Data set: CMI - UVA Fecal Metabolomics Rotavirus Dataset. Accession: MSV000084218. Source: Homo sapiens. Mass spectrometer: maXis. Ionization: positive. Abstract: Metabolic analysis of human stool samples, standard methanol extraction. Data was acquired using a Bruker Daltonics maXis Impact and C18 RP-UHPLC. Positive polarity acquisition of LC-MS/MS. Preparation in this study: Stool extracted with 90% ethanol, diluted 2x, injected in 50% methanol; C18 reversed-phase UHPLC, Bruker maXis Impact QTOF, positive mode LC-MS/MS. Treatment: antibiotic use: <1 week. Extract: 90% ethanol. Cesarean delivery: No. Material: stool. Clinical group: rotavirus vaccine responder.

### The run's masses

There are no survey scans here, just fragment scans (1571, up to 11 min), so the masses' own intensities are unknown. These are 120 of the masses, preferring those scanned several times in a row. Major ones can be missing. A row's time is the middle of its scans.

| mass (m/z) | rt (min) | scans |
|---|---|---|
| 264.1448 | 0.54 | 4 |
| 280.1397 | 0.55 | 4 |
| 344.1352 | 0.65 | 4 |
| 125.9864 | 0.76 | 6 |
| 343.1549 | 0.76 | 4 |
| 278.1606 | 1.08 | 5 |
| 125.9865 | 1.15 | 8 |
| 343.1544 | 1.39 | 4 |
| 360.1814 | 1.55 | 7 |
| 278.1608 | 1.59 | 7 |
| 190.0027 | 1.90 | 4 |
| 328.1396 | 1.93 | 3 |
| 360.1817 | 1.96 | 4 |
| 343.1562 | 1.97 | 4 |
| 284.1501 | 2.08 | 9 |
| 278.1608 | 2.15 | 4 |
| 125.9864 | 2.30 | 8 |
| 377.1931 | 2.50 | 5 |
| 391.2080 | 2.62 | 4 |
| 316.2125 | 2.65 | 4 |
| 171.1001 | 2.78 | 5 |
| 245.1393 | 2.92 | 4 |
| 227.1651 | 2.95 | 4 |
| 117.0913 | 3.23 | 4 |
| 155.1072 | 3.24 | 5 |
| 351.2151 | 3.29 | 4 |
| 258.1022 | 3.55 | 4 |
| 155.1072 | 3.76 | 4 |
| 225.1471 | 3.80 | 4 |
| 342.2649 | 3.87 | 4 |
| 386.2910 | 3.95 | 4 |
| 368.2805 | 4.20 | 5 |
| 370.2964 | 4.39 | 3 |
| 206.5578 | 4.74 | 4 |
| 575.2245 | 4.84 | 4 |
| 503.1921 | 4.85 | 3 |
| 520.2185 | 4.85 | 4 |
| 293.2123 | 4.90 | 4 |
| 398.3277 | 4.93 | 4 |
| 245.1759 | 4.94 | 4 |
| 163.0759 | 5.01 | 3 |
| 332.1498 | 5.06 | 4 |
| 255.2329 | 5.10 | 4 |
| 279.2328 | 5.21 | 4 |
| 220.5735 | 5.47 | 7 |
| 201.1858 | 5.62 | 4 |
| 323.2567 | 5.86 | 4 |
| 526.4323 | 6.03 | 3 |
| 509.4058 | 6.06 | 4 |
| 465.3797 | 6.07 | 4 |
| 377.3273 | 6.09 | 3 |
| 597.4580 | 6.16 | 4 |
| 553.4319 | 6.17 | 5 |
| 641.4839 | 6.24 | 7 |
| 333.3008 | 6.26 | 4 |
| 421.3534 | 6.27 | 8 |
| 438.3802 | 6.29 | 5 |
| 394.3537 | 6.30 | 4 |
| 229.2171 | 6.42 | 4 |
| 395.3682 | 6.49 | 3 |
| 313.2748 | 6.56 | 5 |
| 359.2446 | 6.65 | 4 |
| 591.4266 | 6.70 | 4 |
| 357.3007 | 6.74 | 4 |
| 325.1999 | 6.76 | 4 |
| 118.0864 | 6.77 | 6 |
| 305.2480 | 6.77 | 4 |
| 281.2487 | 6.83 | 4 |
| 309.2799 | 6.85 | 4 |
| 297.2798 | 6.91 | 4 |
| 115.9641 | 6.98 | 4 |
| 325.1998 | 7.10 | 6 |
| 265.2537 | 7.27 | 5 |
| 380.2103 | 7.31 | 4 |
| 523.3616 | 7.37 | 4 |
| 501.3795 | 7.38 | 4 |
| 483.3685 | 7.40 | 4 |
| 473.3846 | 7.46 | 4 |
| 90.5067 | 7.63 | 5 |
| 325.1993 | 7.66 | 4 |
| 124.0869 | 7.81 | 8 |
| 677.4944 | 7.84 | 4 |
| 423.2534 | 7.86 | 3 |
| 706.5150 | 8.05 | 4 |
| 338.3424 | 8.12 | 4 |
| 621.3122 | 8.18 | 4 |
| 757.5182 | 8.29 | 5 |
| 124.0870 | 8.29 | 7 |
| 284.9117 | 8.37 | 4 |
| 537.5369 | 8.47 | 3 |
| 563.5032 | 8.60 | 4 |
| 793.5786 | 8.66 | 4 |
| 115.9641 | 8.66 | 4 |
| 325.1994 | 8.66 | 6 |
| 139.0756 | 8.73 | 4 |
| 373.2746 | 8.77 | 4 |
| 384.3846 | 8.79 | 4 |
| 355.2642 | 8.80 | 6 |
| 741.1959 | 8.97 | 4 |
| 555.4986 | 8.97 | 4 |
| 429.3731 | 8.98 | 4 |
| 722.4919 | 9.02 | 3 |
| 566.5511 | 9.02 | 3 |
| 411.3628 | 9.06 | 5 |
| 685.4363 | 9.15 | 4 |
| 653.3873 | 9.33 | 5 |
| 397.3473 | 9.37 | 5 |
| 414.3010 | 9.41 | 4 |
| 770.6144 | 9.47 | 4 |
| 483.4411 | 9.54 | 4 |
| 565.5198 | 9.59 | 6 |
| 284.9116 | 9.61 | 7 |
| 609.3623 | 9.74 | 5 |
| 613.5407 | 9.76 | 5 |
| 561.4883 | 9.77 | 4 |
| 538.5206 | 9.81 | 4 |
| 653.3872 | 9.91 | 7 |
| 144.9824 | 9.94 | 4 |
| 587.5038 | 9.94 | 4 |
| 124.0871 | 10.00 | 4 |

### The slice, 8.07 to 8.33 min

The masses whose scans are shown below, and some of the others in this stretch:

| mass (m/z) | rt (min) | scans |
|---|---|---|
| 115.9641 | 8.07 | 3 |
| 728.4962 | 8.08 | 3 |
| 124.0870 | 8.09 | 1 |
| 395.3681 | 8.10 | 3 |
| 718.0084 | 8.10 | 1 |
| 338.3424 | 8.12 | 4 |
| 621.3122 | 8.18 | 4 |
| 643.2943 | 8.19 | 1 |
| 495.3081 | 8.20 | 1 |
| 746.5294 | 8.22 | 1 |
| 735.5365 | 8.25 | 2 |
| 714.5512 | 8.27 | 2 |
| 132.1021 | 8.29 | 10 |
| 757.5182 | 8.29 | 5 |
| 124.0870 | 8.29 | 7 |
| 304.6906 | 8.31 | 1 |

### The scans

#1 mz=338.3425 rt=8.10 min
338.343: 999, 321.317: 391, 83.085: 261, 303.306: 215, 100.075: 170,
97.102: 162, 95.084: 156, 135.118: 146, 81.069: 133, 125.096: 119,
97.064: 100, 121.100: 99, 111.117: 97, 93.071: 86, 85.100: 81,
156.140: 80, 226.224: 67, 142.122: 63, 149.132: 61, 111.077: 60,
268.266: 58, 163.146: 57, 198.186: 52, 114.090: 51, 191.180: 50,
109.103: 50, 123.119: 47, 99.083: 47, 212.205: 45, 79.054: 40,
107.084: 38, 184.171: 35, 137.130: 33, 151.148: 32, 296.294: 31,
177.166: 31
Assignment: Likely formula C22H43NO ([M+H]+, ion C22H44NO+). Likely class: Fatty Acyls.
Assigned peaks: 338.343 C22H44NO+ (precursor) | 321.317 C22H41O+ loss of NH3 | 303.306 C22H39+ loss of H2O + NH3 | 296.294 C19H38NO+ loss of C3H6 | 198.186 C12H24NO+ loss of C10H20 | 151.148 C11H19+ loss of C11H25NO | 149.132 C11H17+ | 135.118 C10H15+ | 125.096 C8H13O+ | 121.100 C9H13+ | 111.117 C8H15+ | 100.075 C5H10NO+ | 97.102 C7H13+ | 93.071 C7H9+ | 83.085 C6H11+ | 81.069 C6H9+ | 79.054 C6H7+

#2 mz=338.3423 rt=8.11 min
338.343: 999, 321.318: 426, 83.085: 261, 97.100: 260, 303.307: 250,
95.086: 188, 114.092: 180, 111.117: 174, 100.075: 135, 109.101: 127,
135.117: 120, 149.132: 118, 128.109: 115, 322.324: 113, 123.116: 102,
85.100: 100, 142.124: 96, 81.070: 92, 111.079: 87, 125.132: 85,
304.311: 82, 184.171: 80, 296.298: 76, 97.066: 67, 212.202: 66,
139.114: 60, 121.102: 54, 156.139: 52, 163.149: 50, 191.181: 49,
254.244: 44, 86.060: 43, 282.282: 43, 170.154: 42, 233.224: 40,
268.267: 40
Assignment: Ion formula C22H44NO+; adduct and structure open. Likely class: Fatty Acyls.
Assigned peaks: 338.343 C22H44NO+ (precursor) | 303.307 C22H39+ loss of H2O + NH3 | 212.202 C13H26NO+ loss of C9H18 | 184.171 C11H22NO+ loss of C11H22 | 170.154 C10H20NO+ loss of C12H24 | 156.139 C9H18NO+ loss of C13H26 | 149.132 C11H17+ | 142.124 C8H16NO+ loss of C14H28 | 135.117 C10H15+ | 125.132 C9H17+ | 123.116 C9H15+ | 121.102 C9H13+ | 114.092 C6H12NO+ | 111.117 C8H15+ | 109.101 C8H13+ | 100.075 C5H10NO+ | 97.100 C7H13+ | 97.066 C6H9O+ | 95.086 C7H11+ | 86.060 C4H8NO+ | 83.085 C6H11+ | 81.070 C6H9+

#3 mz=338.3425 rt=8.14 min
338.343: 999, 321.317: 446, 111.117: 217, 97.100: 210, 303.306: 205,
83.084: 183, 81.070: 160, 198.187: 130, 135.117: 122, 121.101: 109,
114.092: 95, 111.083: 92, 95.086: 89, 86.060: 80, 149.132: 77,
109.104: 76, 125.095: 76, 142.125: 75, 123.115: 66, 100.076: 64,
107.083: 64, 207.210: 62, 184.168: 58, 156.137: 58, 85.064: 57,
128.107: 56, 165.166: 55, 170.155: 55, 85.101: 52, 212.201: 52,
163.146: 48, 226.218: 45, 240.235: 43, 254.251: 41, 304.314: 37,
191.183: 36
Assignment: A weak lead: FA 22:1 amide, C22H43NO, [M+H]+.
Assigned peaks: 338.343 C22H44NO+ (precursor) | 321.317 C22H41O+ loss of NH3 | 303.306 C22H39+ loss of H2O + NH3 | 226.218 C14H28NO+ loss of C8H16 | 212.201 C13H26NO+ loss of C9H18 | 149.132 C11H17+ | 135.117 C10H15+ | 128.107 C7H14NO+ | 125.095 C8H13O+ | 121.101 C9H13+ | 114.092 C6H12NO+ | 111.117 C8H15+ | 100.076 C5H10NO+ | 97.100 C7H13+ | 95.086 C7H11+ | 86.060 C4H8NO+ | 85.101 C6H13+ | 85.064 C5H9O+ | 81.070 C6H9+

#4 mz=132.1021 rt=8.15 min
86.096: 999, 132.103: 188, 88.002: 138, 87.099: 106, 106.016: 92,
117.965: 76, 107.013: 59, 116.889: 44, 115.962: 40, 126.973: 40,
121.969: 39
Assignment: Tentatively Leucine, CC(C)CC(N)C(=O)O or a related isomer (C6H13NO2, [M+H]+). Likely class: Carboxylic acids and derivatives.
Assigned peaks: 132.103 C6H14NO2+ (precursor) | 86.096 C5H12N+ loss of CH2O2

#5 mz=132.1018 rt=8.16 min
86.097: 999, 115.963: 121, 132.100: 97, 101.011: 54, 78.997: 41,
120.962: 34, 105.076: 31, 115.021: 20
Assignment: Tentatively Leucine, CC(C)CC(N)C(=O)O or a related isomer (C6H13NO2, [M+H]+). Likely class: Carboxylic acids and derivatives.
Assigned peaks: 86.097 C5H12N+ loss of CH2O2

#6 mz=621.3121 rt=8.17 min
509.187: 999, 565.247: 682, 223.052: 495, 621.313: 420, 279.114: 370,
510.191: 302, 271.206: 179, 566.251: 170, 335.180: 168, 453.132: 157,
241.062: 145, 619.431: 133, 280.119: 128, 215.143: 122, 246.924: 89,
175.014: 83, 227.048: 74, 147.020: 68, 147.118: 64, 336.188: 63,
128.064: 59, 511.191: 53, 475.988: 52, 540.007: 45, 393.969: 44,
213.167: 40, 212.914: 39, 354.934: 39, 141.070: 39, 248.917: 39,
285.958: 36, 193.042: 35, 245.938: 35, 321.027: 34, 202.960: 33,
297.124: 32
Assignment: Likely formula C33H50O7P2 ([M+H]+, ion C33H51O7P2+). A better scan would help confirm this.
Assigned peaks: 621.313 C33H51O7P2+ (precursor) | 565.247 C29H43O7P2+ loss of C4H8 | 509.187 C25H35O7P2+ loss of C8H16 | 335.180 C26H23+ | 271.206 C19H27O+ | 241.062 C11H14O4P+ | 223.052 C11H12O3P+ | 215.143 C15H19O+ | 147.020 C5H8O3P+

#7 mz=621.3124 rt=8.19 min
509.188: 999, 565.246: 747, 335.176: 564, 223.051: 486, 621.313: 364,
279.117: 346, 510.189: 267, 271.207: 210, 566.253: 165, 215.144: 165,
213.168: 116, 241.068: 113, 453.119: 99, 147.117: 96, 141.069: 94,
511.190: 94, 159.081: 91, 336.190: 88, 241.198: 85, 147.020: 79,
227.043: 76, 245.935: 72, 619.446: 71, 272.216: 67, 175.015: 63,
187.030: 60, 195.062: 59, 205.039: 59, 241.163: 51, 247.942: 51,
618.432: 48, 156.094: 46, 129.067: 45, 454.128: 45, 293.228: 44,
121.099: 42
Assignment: Likely formula C33H50O7P2 ([M+H]+, ion C33H51O7P2+). A better scan would help confirm this.
Assigned peaks: 621.313 C33H51O7P2+ (precursor) | 565.246 C29H43O7P2+ loss of C4H8 | 509.188 C25H35O7P2+ loss of C8H16 | 293.228 C22H29+ | 279.117 C22H15+ | 271.207 C19H27O+ | 215.144 C15H19O+ | 205.039 C4H15O5P2+ | 175.015 C6H8O4P+ | 159.081 C11H11O+ | 147.117 C11H15+ | 147.020 C5H8O3P+ | 141.069 C11H9+

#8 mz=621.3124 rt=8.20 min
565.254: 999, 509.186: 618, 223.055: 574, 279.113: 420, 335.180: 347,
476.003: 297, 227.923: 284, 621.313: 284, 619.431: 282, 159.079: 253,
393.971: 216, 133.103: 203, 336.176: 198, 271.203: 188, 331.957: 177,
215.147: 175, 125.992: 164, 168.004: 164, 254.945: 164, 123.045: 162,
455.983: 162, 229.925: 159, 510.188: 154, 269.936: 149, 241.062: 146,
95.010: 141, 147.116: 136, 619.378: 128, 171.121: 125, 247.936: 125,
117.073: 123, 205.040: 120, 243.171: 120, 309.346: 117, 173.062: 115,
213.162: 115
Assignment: Ion formula C33H51O7P2+; adduct and structure open. A better scan would help confirm this. Some main peaks are unassigned, so the spectrum may be mixed.

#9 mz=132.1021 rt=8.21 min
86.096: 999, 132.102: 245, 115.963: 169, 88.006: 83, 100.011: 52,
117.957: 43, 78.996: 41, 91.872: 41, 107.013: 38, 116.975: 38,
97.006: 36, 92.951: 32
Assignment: Tentatively Leucine, CC(C)CC(N)C(=O)O or a related isomer (C6H13NO2, [M+H]+). Likely class: Carboxylic acids and derivatives.
Assigned peaks: 132.102 C6H14NO2+ (precursor) | 86.096 C5H12N+ loss of CH2O2

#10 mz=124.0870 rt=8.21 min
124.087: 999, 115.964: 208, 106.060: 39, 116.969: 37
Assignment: Likely formula C6H9N3 ([M+H]+, ion C6H10N3+).

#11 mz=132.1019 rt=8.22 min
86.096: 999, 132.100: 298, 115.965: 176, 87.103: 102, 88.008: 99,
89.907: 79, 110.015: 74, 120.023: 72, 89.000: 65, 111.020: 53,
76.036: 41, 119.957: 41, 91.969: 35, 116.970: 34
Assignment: Tentatively Leucine, CC(C)CC(N)C(=O)O or a related isomer (C6H13NO2, [M+H]+). Likely class: Carboxylic acids and derivatives.
Assigned peaks: 86.096 C5H12N+ loss of CH2O2

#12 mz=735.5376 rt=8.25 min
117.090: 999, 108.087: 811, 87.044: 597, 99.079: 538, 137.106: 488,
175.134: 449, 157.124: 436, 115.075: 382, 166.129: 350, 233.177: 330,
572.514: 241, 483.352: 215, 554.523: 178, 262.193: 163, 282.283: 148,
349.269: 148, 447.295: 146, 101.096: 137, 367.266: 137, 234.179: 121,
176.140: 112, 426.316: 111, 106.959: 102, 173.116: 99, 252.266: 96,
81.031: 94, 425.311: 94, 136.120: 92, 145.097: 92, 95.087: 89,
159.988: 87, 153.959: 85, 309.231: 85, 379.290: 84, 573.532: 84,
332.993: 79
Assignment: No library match. No formula scored well. By mass alone: 145.097 C6H13N2O2+, 87.044 C4H7O2+.

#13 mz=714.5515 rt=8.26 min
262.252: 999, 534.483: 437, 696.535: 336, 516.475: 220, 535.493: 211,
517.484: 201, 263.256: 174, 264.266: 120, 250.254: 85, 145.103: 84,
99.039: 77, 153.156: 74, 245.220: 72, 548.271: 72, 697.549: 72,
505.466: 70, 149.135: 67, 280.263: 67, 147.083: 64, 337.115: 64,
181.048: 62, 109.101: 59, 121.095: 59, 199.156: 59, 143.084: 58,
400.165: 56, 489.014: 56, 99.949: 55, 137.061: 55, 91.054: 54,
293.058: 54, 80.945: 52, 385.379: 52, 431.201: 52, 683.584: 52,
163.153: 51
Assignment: Likely formula C40H75NO9 ([M+H]+, ion C40H76NO9+). Likely class: Sphingolipids.
Assigned peaks: 534.483 C38H62O+• | 517.484 C31H65O5+ loss of C9H11NO4 | 280.263 C18H34NO+ | 262.252 C18H32N+ | 250.254 C17H32N+ | 109.101 C8H13+ | 91.054 C7H7+

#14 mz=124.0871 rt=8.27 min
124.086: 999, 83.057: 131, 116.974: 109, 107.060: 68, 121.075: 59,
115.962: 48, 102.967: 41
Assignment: Ion formula C6H10N3+; adduct and structure open. A better scan would help confirm this.

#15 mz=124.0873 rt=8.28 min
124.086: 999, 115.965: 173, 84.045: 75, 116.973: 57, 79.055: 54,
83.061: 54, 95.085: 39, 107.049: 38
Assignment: Ion formula C6H10N3+; adduct and structure open. A better scan would help confirm this.

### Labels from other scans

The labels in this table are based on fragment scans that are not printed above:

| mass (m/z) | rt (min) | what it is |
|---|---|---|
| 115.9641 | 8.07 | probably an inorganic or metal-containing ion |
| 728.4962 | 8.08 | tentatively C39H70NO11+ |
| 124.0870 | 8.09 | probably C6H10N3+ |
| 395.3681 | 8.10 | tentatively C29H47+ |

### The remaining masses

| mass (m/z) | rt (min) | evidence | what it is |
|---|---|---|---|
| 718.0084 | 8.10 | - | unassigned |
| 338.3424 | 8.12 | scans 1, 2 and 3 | tentatively FA 22:1 amide, C22H43NO [M+H]+, usually a lab contaminant |
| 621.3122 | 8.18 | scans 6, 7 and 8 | probably C33H50O7P2 [M+H]+ |
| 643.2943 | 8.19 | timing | probably [M+Na]+ of the molecule that gives 621.3122 (C33H50O7P2) |
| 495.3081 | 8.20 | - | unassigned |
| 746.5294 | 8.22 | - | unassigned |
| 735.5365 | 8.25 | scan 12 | unassigned |
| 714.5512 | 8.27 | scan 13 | probably C40H75NO9 [M+H]+ |
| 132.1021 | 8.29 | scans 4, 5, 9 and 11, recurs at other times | tentatively Leucine or an isomer, C6H13NO2 [M+H]+ (perhaps background, or a peak's tail) |
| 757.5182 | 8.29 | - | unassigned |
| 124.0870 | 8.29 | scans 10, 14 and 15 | probably C6H9N3 [M+H]+ |
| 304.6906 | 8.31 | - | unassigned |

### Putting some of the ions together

- At 8.18 min, 2 masses probably come from one molecule, C33H50O7P2: 621.3122 [M+H]+ and 643.2943 [M+Na]+.